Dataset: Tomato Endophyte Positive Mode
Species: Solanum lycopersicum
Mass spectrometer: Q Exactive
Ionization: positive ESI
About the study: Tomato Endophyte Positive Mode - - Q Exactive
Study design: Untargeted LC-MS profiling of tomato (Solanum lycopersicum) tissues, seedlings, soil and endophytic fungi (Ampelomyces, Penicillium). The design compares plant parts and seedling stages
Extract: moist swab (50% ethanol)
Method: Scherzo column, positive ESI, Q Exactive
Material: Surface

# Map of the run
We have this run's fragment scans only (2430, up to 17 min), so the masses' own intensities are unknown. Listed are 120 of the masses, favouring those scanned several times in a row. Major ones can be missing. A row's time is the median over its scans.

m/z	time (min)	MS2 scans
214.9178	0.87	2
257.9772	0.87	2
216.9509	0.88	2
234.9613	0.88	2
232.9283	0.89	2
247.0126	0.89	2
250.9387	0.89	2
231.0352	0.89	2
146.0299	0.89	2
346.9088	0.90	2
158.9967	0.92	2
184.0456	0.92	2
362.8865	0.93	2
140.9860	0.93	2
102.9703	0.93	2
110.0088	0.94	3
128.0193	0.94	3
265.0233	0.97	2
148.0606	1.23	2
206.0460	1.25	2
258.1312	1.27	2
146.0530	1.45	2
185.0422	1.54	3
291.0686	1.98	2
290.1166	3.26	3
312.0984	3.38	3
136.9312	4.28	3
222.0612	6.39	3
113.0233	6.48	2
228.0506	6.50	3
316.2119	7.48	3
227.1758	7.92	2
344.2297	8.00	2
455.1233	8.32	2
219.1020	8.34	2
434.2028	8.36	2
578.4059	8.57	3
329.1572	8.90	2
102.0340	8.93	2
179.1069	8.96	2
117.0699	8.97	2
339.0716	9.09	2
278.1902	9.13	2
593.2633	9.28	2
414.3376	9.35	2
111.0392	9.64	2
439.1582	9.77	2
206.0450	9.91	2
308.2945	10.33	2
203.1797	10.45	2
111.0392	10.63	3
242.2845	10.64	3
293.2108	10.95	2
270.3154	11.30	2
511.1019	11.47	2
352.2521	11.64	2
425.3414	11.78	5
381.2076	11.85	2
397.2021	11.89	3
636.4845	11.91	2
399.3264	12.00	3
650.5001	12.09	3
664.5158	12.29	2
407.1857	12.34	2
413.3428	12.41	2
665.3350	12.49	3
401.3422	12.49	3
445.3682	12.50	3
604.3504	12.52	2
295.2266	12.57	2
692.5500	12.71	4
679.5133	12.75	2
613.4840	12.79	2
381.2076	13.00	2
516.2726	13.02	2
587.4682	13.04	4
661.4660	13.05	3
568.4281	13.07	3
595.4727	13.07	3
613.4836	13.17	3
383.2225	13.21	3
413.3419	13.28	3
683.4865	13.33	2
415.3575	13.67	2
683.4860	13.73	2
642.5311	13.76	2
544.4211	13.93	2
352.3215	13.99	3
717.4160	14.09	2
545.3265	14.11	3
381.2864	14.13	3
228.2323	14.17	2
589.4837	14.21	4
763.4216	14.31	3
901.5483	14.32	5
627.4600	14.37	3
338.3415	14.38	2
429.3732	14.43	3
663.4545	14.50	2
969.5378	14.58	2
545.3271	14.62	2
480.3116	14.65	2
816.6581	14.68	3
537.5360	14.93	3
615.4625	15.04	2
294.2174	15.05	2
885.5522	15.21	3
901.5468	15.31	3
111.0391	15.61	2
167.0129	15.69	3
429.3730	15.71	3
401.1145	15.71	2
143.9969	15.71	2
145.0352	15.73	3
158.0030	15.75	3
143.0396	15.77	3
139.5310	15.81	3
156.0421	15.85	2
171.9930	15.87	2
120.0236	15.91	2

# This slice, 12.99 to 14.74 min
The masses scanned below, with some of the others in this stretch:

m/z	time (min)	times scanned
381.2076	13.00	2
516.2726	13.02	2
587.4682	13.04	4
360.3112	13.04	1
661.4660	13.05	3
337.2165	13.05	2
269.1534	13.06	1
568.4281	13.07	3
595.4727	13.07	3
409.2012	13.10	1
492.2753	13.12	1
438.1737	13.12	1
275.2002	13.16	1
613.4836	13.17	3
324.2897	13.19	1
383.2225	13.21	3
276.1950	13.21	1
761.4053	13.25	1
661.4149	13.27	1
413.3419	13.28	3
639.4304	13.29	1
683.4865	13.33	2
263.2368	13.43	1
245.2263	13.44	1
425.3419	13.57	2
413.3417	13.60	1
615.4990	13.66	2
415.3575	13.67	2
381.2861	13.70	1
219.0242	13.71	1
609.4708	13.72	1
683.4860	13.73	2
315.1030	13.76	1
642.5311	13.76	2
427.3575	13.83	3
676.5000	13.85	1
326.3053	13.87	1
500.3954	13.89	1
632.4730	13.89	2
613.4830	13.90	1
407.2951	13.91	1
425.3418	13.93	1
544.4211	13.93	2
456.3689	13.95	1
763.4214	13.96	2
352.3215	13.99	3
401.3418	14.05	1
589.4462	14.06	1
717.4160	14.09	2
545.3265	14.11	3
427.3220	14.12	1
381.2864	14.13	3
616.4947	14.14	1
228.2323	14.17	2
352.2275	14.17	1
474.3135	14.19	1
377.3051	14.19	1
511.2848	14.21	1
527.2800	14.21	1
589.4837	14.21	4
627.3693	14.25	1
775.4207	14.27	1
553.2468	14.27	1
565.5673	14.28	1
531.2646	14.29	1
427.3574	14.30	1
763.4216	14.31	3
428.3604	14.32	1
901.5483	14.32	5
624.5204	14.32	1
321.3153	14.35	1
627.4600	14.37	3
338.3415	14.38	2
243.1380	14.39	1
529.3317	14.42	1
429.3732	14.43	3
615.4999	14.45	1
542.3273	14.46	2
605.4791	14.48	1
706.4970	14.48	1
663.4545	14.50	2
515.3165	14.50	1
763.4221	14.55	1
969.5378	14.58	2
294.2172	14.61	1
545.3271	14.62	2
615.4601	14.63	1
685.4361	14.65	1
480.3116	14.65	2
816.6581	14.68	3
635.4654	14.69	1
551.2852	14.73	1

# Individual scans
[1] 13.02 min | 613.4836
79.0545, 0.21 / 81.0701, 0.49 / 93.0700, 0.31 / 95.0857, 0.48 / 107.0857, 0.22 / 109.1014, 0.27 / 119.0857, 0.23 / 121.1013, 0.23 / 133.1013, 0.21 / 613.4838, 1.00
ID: Likely formula C39H64O5 ([M+H]+, ion C39H65O5+). Likely class: Glycerolipids.
Peaks: 79.0545 C6H7+; 81.0701 C6H9+; 93.0700 C7H9+; 95.0857 C7H11+; 107.0857 C8H11+; 109.1014 C8H13+; 119.0857 C9H11+; 121.1013 C9H13+; 133.1013 C10H13+; 613.4838 C39H65O5+ (precursor)

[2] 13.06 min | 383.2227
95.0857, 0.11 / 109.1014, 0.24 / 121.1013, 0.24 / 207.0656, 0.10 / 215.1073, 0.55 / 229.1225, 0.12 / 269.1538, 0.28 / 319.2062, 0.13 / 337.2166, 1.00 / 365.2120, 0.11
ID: The ion is best explained as C24H31O4+.
Peaks: 95.0857 C7H11+; 109.1014 C8H13+; 121.1013 C9H13+; 207.0656 C11H11O4+; 215.1073 C14H15O2+; 229.1225 C15H17O2+; 269.1538 C18H21O2+; 319.2062 C23H27O+ (CH2O2 + H2O lost); 337.2166 C23H29O2+ (CH2O2 lost); 365.2120 C24H29O3+ (H2O lost)

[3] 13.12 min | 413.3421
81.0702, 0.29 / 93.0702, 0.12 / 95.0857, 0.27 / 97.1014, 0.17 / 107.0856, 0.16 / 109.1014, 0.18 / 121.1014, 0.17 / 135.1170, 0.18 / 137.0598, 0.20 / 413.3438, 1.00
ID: Ion formula C28H45O2+; adduct and structure open. Likely class: Steroids and steroid derivatives.
Possible structures for C28H44O2 [M+H]+ (probability): 0.11 1alpha-hydroxyvitamin D2, C=C1C(=CC=C2CCCC3(C)C2CCC3C(C)C=CC(C)C(C)C)CC(O)CC1O; 0.89 something else
Peaks: 81.0702 C6H9+; 93.0702 C7H9+; 95.0857 C7H11+; 97.1014 C7H13+; 107.0856 C8H11+; 109.1014 C8H13+; 121.1014 C9H13+; 135.1170 C10H15+; 137.0598 C8H9O2+; 413.3438 C28H45O2+ (precursor)

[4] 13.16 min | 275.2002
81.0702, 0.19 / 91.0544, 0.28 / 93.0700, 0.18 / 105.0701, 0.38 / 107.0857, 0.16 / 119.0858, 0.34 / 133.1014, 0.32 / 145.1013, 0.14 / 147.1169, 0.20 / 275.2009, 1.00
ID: Ion formula C18H27O2+; adduct and structure open. Likely class: Fatty Acyls.
Peaks: 81.0702 C6H9+; 91.0544 C7H7+; 93.0700 C7H9+; 105.0701 C8H9+; 107.0857 C8H11+; 119.0858 C9H11+; 133.1014 C10H13+; 145.1013 C11H13+; 147.1169 C11H15+; 275.2009 C18H27O2+ (precursor)

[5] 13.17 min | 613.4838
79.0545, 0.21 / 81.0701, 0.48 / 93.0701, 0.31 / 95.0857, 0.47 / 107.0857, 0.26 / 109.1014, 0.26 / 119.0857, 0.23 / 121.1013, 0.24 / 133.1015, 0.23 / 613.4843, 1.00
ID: Likely formula C39H64O5 ([M+H]+, ion C39H65O5+). Likely class: Glycerolipids.
Peaks: 79.0545 C6H7+; 81.0701 C6H9+; 93.0701 C7H9+; 95.0857 C7H11+; 107.0857 C8H11+; 109.1014 C8H13+; 119.0857 C9H11+; 121.1013 C9H13+; 133.1015 C10H13+; 613.4843 C39H65O5+ (precursor)

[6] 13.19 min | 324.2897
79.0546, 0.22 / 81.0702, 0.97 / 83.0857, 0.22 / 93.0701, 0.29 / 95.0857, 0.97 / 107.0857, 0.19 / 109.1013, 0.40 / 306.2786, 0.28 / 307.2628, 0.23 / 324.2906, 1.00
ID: Likely formula C20H37NO2 ([M+H]+, ion C20H38NO2+).
Peaks: 79.0546 C6H7+; 81.0702 C6H9+; 83.0857 C6H11+; 93.0701 C7H9+; 95.0857 C7H11+; 107.0857 C8H11+; 109.1013 C8H13+; 306.2786 C20H36NO+ (H2O lost); 307.2628 C20H35O2+ (NH3 lost); 324.2906 C20H38NO2+ (precursor)

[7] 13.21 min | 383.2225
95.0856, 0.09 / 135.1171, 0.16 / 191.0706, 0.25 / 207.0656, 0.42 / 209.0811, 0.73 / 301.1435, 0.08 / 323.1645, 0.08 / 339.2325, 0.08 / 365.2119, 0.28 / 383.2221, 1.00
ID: The ion is best explained as C24H31O4+.
Peaks: 95.0856 C7H11+; 135.1171 C10H15+; 191.0706 C11H11O3+; 207.0656 C11H11O4+; 209.0811 C11H13O4+; 301.1435 C18H21O4+ (C6H10 lost); 323.1645 C21H23O3+ (C3H8O lost); 339.2325 C23H31O2+ (CO2 lost); 365.2119 C24H29O3+ (H2O lost); 383.2221 C24H31O4+ (precursor)

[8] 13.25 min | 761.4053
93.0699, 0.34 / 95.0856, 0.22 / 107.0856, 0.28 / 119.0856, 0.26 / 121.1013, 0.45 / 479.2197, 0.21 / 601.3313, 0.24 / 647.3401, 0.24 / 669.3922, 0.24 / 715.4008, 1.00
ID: Mass differences fit CH2O2 to 715.4008. Small ions: 121.1013 C9H13+, 119.0856 C9H11+, 107.0856 C8H11+, 95.0856 C7H11+, 93.0699 C7H9+.

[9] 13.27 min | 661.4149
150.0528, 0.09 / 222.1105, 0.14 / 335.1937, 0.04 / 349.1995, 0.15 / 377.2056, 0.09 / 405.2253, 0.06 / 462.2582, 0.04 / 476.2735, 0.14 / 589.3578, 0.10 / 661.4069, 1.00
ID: Unknown.

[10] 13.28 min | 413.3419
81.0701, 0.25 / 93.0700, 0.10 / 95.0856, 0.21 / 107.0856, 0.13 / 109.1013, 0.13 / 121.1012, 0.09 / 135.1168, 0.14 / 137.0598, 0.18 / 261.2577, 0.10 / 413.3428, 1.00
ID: Ion formula C28H45O2+; adduct and structure open. Likely class: Steroids and steroid derivatives.
Possible structures for C28H44O2 [M+H]+ (probability): 0.11 1alpha-hydroxyvitamin D2, C=C1C(=CC=C2CCCC3(C)C2CCC3C(C)C=CC(C)C(C)C)CC(O)CC1O; 0.89 something else
Peaks: 81.0701 C6H9+; 93.0700 C7H9+; 95.0856 C7H11+; 107.0856 C8H11+; 109.1013 C8H13+; 121.1012 C9H13+; 135.1168 C10H15+; 137.0598 C8H9O2+; 261.2577 C19H33+; 413.3428 C28H45O2+ (precursor)

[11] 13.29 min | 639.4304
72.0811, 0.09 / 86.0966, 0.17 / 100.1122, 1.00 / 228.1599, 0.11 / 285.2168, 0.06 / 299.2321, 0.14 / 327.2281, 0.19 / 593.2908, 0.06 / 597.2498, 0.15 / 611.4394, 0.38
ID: Likely formula C33H58N4O8 ([M+H]+, ion C33H59N4O8+). Likely class: Peptidomimetics.
Peaks: 72.0811 C4H10N+; 86.0966 C5H12N+; 100.1122 C6H14N+; 228.1599 C12H22NO3+; 285.2168 C15H29N2O3+; 299.2321 C16H31N2O3+; 327.2281 C17H31N2O4+; 611.4394 C32H59N4O7+ (CO lost)

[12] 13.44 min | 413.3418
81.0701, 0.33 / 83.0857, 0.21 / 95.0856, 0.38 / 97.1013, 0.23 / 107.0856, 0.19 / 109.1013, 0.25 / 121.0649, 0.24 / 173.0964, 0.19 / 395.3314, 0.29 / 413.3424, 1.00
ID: Ion formula C28H45O2+; adduct and structure open. Likely class: Steroids and steroid derivatives.
Possible structures for C28H44O2 [M+H]+ (probability): 0.09 1alpha-hydroxyvitamin D2, C=C1C(=CC=C2CCCC3(C)C2CCC3C(C)C=CC(C)C(C)C)CC(O)CC1O; 0.04 campest-4-en-3,6-dione, CC(C)C(C)CCC(C)C1CCC2C3CC(=O)C4=CC(=O)CCC4(C)C3CCC12C; 0.87 something else
Peaks: 81.0701 C6H9+; 83.0857 C6H11+; 95.0856 C7H11+; 97.1013 C7H13+; 107.0856 C8H11+; 109.1013 C8H13+; 121.0649 C8H9O+; 173.0964 C12H13O+; 395.3314 C28H43O+ (H2O lost); 413.3424 C28H45O2+ (precursor)

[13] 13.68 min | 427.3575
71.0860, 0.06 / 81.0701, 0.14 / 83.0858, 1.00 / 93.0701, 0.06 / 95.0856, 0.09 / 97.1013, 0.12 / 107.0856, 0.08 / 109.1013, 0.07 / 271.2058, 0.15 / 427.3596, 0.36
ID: Likely formula C29H46O2 ([M+H]+, ion C29H47O2+). Likely class: Steroids and steroid derivatives.
Possible structures for C29H46O2 [M+H]+ (probability): 0.16 7-Oxostigmasterol, CCC(C=CC(C)C1CCC2C3C(=O)C=C4CC(O)CCC4(C)C3CCC12C)C(C)C; 0.13 6-Hydroxystigmasta-4,22-dien-3-one, CCC(C=CC(C)C1CCC2C3CC(O)C4=CC(=O)CCC4(C)C3CCC12C)C(C)C; 0.10 CCC(C=CC(C)C1CCC2C3CC(=O)C4CC5OC5CC4(C)C3CCC12C)C(C)C; 0.61 something else
Peaks: 71.0860 C5H11+; 81.0701 C6H9+; 83.0858 C6H11+; 93.0701 C7H9+; 95.0856 C7H11+; 97.1013 C7H13+; 107.0856 C8H11+; 109.1013 C8H13+; 271.2058 C19H27O+; 427.3596 C29H47O2+ (precursor)

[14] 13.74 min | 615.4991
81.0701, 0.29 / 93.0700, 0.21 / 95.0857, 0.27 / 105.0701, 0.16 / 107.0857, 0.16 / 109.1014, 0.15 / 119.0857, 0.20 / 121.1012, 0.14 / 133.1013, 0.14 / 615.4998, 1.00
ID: Likely formula C39H66O5 ([M+H]+, ion C39H67O5+). Likely class: Glycerolipids.
Peaks: 81.0701 C6H9+; 93.0700 C7H9+; 95.0857 C7H11+; 105.0701 C8H9+; 107.0857 C8H11+; 109.1014 C8H13+; 119.0857 C9H11+; 121.1012 C9H13+; 133.1013 C10H13+; 615.4998 C39H67O5+ (precursor)

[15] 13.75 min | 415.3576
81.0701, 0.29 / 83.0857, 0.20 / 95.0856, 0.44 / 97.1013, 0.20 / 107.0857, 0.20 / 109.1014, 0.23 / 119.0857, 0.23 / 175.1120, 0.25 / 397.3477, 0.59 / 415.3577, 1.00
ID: Likely formula C28H46O2 ([M+H]+, ion C28H47O2+). Likely class: Steroids and steroid derivatives.
Possible structures for C28H46O2 [M+H]+ (probability): 0.12 7-Ketocampesterol, CC(C)C(C)CCC(C)C1CCC2C3C(=O)C=C4CC(O)CCC4(C)C3CCC12C; 0.10 CC(C)C(C)CCC(C)C1CCC2C3C(C=O)=C4CC(O)CCC4(C)C3CCC12C; 0.04 5a-Campestan-3,6-dion, CC(C)C(C)CCC(C)C1CCC2C3CC(=O)C4CC(=O)CCC4(C)C3CCC12C; 0.04 CCC(CCCC1CCC2C3C(=O)C=C4CC(O)CCC4(C)C3CCC12C)C(C)C; 0.03 CC(CCCC(C)(C)C)C1CCC2C3C(=O)C=C4CC(O)CCC4(C)C3CCC12C; 0.67 something else
Peaks: 81.0701 C6H9+; 83.0857 C6H11+; 95.0856 C7H11+; 97.1013 C7H13+; 107.0857 C8H11+; 109.1014 C8H13+; 119.0857 C9H11+; 175.1120 C12H15O+; 397.3477 C28H45O+ (H2O lost); 415.3577 C28H47O2+ (precursor)

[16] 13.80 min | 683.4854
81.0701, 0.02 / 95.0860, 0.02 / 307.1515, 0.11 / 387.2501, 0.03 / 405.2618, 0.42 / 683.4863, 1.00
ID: Ion formula C40H68NaO7+; adduct and structure open. Another ion of the same compound would help confirm this.
Peaks: 81.0701 C6H9+; 95.0860 C7H11+; 307.1515 C15H24NaO5+; 387.2501 C22H36NaO4+; 405.2618 C22H38NaO5+; 683.4863 C40H68NaO7+ (precursor)

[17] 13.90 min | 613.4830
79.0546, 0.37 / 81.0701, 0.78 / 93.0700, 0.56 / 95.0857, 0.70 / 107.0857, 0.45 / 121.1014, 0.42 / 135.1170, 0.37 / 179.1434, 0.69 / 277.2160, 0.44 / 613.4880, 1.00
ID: C39H64O5, [M+H]+: DG 36:6 or an isomer (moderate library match). Belongs to diacylglycerol.
Peaks: 79.0546 C6H7+; 81.0701 C6H9+; 93.0700 C7H9+; 95.0857 C7H11+; 107.0857 C8H11+; 121.1014 C9H13+; 135.1170 C10H15+; 179.1434 C12H19O+; 613.4880 C39H65O5+ (precursor)

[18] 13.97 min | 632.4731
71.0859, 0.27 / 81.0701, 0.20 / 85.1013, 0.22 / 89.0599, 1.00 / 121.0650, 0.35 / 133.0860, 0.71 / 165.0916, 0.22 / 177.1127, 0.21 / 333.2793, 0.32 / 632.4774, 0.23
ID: Likely formula C34H62O9 ([M+NH4]+, ion C34H66NO9+).
Peaks: 71.0859 C5H11+; 81.0701 C6H9+; 85.1013 C6H13+; 121.0650 C8H9O+; 165.0916 C10H13O2+; 333.2793 C22H37O2+; 632.4774 C34H66NO9+ (precursor)

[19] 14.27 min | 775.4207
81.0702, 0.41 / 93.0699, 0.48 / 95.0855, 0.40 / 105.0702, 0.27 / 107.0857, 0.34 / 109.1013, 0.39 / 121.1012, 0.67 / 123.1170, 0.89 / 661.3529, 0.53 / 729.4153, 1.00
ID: Mass differences fit CH2O2 to 729.4153. Small ions: 123.1170 C9H15+, 121.1012 C9H13+, 109.1013 C8H13+, 107.0857 C8H11+, 105.0702 C8H9+, 95.0855 C7H11+, 93.0699 C7H9+, 81.0702 C6H9+.

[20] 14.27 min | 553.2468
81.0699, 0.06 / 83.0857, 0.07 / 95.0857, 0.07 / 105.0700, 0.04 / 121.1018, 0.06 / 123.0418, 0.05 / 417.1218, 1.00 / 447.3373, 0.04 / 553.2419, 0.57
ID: Small ions: 121.1018 C9H13+, 95.0857 C7H11+, 83.0857 C6H11+, 81.0699 C6H9+.

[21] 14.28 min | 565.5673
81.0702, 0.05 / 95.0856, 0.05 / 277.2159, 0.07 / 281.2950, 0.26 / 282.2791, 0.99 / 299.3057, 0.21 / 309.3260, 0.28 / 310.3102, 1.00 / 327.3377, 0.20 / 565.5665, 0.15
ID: Likely N-[2-(hexadecanoylamino)ethyl]octadecanamide, CCCCCCCCCCCCCCCCCC(=O)NCCNC(=O)CCCCCCCCCCCCCCC or a close isomer (C36H72N2O2, [M+H]+).
Peaks: 81.0702 C6H9+; 95.0856 C7H11+; 277.2159 C18H29O2+; 281.2950 C18H37N2+; 282.2791 C18H36NO+; 299.3057 C18H39N2O+; 309.3260 C20H41N2+; 310.3102 C20H40NO+; 327.3377 C20H43N2O+; 565.5665 C36H73N2O2+ (precursor)

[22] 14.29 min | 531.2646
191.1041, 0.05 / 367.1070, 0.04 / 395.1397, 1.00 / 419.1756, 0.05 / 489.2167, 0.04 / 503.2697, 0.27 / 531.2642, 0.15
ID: Mass differences fit CO to 503.2697. Tentative formulas, best first: C35H35N2O3+ 0.16.

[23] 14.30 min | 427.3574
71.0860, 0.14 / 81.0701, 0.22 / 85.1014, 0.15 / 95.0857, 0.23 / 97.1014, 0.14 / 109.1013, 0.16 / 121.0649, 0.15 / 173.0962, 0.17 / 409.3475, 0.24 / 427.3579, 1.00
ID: Ion formula C29H47O2+; adduct and structure open. Likely class: Steroids and steroid derivatives. This scan alone may not settle the call.
Peaks: 71.0860 C5H11+; 81.0701 C6H9+; 85.1014 C6H13+; 95.0857 C7H11+; 97.1014 C7H13+; 109.1013 C8H13+; 121.0649 C8H9O+; 173.0962 C12H13O+; 409.3475 C29H45O+ (H2O lost); 427.3579 C29H47O2+ (precursor)

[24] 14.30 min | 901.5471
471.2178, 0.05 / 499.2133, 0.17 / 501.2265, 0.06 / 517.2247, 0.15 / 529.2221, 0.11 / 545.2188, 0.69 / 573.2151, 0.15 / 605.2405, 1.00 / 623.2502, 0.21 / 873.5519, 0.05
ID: Likely formula C55H72N4O7 ([M+H]+, ion C55H73N4O7+).
Peaks: 545.2188 C33H29N4O4+; 573.2151 C34H29N4O5+; 605.2405 C35H33N4O6+; 623.2502 C35H35N4O7+; 873.5519 C54H73N4O6+ (CO lost)

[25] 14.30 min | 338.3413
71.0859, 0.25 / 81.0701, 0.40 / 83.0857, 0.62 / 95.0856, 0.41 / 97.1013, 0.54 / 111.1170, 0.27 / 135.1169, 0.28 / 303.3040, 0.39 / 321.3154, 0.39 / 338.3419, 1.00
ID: Likely formula C22H43NO ([M+H]+, ion C22H44NO+). Likely class: Fatty Acyls.
Peaks: 71.0859 C5H11+; 81.0701 C6H9+; 83.0857 C6H11+; 95.0856 C7H11+; 97.1013 C7H13+; 111.1170 C8H15+; 135.1169 C10H15+; 303.3040 C22H39+ (H2O + NH3 lost); 321.3154 C22H41O+ (NH3 lost); 338.3419 C22H44NO+ (precursor)

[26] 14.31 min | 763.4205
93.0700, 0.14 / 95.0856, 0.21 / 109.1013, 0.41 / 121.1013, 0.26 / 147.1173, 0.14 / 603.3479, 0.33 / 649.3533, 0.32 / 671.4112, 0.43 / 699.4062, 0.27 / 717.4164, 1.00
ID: Mass differences fit CH2O2 to 717.4164, CH2O2 + H2O to 699.4062. Small ions: 147.1173 C11H15+, 121.1013 C9H13+, 109.1013 C8H13+, 95.0856 C7H11+, 93.0700 C7H9+.

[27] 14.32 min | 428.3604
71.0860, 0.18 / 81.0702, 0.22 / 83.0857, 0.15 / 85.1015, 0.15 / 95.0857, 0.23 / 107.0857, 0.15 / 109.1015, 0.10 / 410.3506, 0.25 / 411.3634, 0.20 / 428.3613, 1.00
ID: Tentative composition C29H47O2+. The selected precursor is its M+1 isotope peak.

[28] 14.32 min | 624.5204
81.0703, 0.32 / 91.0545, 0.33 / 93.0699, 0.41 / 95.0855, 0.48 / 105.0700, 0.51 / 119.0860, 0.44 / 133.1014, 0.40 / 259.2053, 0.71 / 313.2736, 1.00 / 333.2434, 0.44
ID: Tentative composition C37H70NO6+.
Peaks: 81.0703 C6H9+; 91.0545 C7H7+; 93.0699 C7H9+; 95.0855 C7H11+; 105.0700 C8H9+; 119.0860 C9H11+; 133.1014 C10H13+; 259.2053 C18H27O+; 313.2736 C19H37O3+; 333.2434 C21H33O3+

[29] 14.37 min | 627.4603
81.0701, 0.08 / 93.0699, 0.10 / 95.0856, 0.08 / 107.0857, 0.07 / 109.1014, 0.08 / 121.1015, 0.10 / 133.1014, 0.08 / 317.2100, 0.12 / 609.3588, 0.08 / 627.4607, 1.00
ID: Tentative composition C37H64NaO6+.
Peaks: 81.0701 C6H9+; 93.0699 C7H9+; 95.0856 C7H11+; 107.0857 C8H11+; 109.1014 C8H13+; 121.1015 C9H13+; 133.1014 C10H13+; 627.4607 C37H64NaO6+ (precursor)

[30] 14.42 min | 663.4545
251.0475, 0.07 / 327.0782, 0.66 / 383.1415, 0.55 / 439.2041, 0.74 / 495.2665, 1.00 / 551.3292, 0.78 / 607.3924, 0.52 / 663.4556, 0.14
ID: Mass differences fit C4H8 to 607.3924. Tentative formulas, best first: C42H64O4P+ 0.57. Top candidate: [M+H]+ of C42H63O4P. Assuming C42H64O4P+: assigned product ions: 607.3924 C38H56O4P+, 551.3292 C34H48O4P+, 495.2665 C30H40O4P+, 439.2041 C26H32O4P+, 383.1415 C22H24O4P+, 327.0782 C18H16O4P+, 251.0475 C12H12O4P+.

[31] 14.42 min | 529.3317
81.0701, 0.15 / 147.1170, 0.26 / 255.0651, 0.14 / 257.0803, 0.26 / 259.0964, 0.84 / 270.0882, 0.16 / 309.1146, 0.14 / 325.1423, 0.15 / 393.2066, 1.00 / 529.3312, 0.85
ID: Tentative formulas, best first: C35H45O4+ 0.65. Assuming C35H45O4+: assigned ions: 393.2066 C25H29O4+, 325.1423 C20H21O4+, 259.0964 C15H15O4+, 257.0803 C15H13O4+, 255.0651 C15H11O4+, 147.1170 C11H15+, 81.0701 C6H9+.

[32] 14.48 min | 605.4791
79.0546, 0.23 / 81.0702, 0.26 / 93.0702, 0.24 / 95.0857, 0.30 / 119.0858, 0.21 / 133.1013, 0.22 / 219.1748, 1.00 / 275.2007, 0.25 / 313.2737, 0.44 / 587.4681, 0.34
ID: Tentative composition C37H65O6+.
Peaks: 79.0546 C6H7+; 81.0702 C6H9+; 93.0702 C7H9+; 95.0857 C7H11+; 119.0858 C9H11+; 133.1013 C10H13+; 219.1748 C15H23O+; 275.2007 C18H27O2+; 313.2737 C19H37O3+; 587.4681 C37H63O5+ (H2O lost)

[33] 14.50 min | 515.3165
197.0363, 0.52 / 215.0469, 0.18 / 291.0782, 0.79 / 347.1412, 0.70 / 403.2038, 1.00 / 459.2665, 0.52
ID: Tentative composition C34H43O4+. Another ion of the same compound would help confirm this. Much of the strong signal is not assigned to this ion.

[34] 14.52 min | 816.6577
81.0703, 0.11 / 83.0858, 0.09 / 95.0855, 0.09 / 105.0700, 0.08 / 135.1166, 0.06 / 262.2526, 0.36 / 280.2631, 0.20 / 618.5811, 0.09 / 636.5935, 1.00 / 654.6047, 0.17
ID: A weak lead: HexCer 40:1;O4, C46H89NO10, [M+H]+.
Peaks: 81.0703 C6H9+; 83.0858 C6H11+; 95.0855 C7H11+; 105.0700 C8H9+; 135.1166 C10H15+; 262.2526 C18H32N+; 280.2631 C18H34NO+; 618.5811 C40H76NO3+; 636.5935 C40H78NO4+; 654.6047 C40H80NO5+

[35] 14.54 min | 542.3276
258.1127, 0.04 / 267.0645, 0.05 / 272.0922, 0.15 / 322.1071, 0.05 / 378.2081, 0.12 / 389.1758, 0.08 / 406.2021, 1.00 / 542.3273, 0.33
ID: Tentative formulas, best first: C35H44NO4+ 0.54. Assuming C35H44NO4+: peaks explained: 406.2021 C25H28NO4+, 389.1758 C25H25O4+, 378.2081 C24H28NO3+, 322.1071 C19H16NO4+, 272.0922 C15H14NO4+, 267.0645 C16H11O4+, 258.1127 C15H16NO3+.

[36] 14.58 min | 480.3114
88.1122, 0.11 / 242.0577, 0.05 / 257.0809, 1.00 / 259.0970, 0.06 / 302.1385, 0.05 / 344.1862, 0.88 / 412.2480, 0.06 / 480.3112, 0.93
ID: Tentative formulas, best first: C30H42NO4+ 0.83. Assuming C30H42NO4+: assigned product ions: 412.2480 C25H34NO4+, 344.1862 C20H26NO4+, 302.1385 C17H20NO4+, 259.0970 C15H15O4+, 257.0809 C15H13O4+, 88.1122 C5H14N+.

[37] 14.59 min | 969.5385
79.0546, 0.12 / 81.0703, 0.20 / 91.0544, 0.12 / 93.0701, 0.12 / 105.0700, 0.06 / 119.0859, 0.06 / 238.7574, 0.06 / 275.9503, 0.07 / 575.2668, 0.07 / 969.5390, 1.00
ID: Tentative composition C56H74N4NaO9+. Another ion of the same compound would help confirm this.
Peaks: 79.0546 C6H7+; 81.0703 C6H9+; 91.0544 C7H7+; 93.0701 C7H9+; 105.0700 C8H9+; 119.0859 C9H11+; 969.5390 C56H74N4NaO9+ (precursor)

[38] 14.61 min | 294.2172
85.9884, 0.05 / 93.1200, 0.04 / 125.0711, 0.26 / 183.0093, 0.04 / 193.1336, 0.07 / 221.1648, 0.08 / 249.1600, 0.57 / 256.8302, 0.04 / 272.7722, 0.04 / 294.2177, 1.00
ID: Mass differences fit C2H7N to 249.1600. Tentative formulas, best first: C16H28N3O2+ 0.64. Assuming C16H28N3O2+: fragments: 249.1600 C14H21N2O2+, 221.1648 C13H21N2O+, 193.1336 C11H17N2O+, 125.0711 C6H9N2O+.

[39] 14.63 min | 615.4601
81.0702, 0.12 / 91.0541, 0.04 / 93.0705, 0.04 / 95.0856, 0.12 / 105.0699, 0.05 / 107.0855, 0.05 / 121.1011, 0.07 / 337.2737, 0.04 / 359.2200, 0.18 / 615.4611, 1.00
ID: Tentative composition C36H64NaO6+.
Peaks: 81.0702 C6H9+; 91.0541 C7H7+; 93.0705 C7H9+; 95.0856 C7H11+; 105.0699 C8H9+; 107.0855 C8H11+; 121.1011 C9H13+; 337.2737 C21H37O3+; 359.2200 C20H32NaO4+; 615.4611 C36H64NaO6+ (precursor)

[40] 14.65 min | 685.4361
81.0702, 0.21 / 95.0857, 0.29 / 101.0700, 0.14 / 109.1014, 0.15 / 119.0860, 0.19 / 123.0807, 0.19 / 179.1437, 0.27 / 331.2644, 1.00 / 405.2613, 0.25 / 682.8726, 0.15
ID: Ion formula C42H63NaO4P+; adduct and structure open. Another ion of the same compound would help confirm this.

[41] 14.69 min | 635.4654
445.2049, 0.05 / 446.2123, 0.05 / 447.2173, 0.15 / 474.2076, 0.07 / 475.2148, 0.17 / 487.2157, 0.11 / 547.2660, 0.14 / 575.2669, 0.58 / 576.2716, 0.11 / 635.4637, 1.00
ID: Ion formula C39H64NaO5+; adduct and structure open. Another ion of the same compound would help confirm this.

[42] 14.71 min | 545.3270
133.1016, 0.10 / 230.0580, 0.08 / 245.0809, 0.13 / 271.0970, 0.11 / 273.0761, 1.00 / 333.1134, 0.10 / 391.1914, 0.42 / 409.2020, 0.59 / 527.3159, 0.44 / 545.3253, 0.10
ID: Mass differences fit H2O to 527.3159. Tentative formulas, best first: C35H45O5+ 0.88; C30H50NaO5S+ 0.09. Assuming C35H45O5+: fragment formulas: 527.3159 C35H43O4+, 409.2020 C25H29O5+, 391.1914 C25H27O4+, 333.1134 C21H17O4+, 273.0761 C15H13O5+, 271.0970 C16H15O4+, 245.0809 C14H13O4+, 133.1016 C10H13+.

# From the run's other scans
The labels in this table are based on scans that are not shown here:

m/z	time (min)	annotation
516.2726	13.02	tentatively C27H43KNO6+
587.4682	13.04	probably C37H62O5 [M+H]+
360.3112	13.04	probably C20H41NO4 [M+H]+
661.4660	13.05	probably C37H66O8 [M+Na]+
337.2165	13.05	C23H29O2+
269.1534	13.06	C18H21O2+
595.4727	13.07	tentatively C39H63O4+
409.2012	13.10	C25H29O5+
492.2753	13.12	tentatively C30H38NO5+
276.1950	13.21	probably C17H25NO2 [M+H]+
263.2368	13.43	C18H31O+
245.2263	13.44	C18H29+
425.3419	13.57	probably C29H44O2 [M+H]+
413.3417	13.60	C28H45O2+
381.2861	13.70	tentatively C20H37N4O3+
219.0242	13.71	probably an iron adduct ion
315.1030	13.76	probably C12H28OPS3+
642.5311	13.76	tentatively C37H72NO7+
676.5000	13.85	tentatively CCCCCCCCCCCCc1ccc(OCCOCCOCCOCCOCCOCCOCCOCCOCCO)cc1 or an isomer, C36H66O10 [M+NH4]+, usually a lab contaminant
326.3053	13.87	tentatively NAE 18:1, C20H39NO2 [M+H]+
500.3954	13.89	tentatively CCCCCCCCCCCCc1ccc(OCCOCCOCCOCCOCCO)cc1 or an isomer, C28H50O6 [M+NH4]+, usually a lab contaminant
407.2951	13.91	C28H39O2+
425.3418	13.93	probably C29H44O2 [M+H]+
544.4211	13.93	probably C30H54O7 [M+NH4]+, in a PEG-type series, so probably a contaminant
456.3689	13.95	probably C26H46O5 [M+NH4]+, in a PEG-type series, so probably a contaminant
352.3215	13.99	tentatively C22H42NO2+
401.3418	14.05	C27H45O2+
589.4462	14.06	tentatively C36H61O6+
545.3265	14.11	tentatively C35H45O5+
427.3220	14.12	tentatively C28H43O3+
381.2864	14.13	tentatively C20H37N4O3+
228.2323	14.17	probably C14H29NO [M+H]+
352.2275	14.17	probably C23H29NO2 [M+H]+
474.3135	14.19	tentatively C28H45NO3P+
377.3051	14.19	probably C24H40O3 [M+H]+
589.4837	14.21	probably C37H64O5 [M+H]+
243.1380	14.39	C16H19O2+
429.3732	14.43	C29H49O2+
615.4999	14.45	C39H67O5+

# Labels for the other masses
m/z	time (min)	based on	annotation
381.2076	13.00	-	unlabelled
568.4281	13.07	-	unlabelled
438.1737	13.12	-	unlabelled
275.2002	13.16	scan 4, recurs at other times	C18H27O2+ (perhaps background, or a peak's tail)
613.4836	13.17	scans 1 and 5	probably C39H64O5 [M+H]+
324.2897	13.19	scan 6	probably C20H37NO2 [M+H]+
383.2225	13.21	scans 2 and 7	C24H31O4+
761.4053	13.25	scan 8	unlabelled
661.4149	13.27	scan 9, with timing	probably [M+Na]+ of the molecule that gives 639.4304 (C33H58N4O8)
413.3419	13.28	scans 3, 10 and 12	C28H45O2+
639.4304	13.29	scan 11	probably C33H58N4O8 [M+H]+
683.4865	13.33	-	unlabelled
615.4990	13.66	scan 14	probably C39H66O5 [M+H]+
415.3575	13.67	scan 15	probably C28H46O2 [M+H]+
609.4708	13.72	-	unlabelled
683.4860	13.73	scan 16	probably C40H68NaO7+
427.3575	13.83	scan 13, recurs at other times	probably C29H46O2 [M+H]+ (perhaps background, or a peak's tail)
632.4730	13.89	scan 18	probably C34H62O9 [M+NH4]+, in a PEG-type series, so probably a contaminant
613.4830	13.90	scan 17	tentatively DG 36:6 or an isomer, C39H64O5 [M+H]+
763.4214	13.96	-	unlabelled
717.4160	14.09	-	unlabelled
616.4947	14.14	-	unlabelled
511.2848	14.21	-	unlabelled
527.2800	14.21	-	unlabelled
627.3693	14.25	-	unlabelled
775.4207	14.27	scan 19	unlabelled
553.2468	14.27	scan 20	unlabelled
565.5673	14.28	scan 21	likely N-[2-(hexadecanoylamino)ethyl]octadecanamide or an isomer, C36H72N2O2 [M+H]+, usually a lab contaminant
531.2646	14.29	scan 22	unlabelled
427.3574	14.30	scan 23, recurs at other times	probably C29H47O2+ (perhaps background, or a peak's tail)
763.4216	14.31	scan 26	unlabelled
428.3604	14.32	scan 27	perhaps an isotope peak of C29H47O2+
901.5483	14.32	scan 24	probably C55H72N4O7 [M+H]+
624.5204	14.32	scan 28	tentatively C37H70NO6+
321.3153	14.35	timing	probably [M+H-NH3]+ of the molecule that gives 338.3415 (C22H43NO)
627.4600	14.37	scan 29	tentatively C37H64NaO6+
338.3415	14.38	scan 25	probably C22H43NO [M+H]+
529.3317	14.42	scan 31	unlabelled
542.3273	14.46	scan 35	unlabelled
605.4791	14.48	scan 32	tentatively C37H65O6+
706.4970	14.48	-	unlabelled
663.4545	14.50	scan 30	unlabelled
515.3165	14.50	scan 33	tentatively C34H43O4+ (the spectrum may be mixed)
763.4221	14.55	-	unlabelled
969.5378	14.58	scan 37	tentatively C56H74N4NaO9+
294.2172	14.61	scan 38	unlabelled
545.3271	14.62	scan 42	unlabelled
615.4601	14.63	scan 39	tentatively C36H64NaO6+
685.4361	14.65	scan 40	probably C42H63NaO4P+
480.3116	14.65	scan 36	unlabelled
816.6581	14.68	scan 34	tentatively HexCer 40:1;O4, C46H89NO10 [M+H]+
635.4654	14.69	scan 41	probably C39H64NaO5+
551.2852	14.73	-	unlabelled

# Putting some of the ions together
- At 13.29 min, 2 masses probably come from one molecule, C33H58N4O8: 639.4304 [M+H]+ and 661.4149 [M+Na]+.
- At 14.38 min, 2 masses probably come from one molecule, C22H43NO: 338.3415 [M+H]+ and 321.3153 [M+H-NH3]+.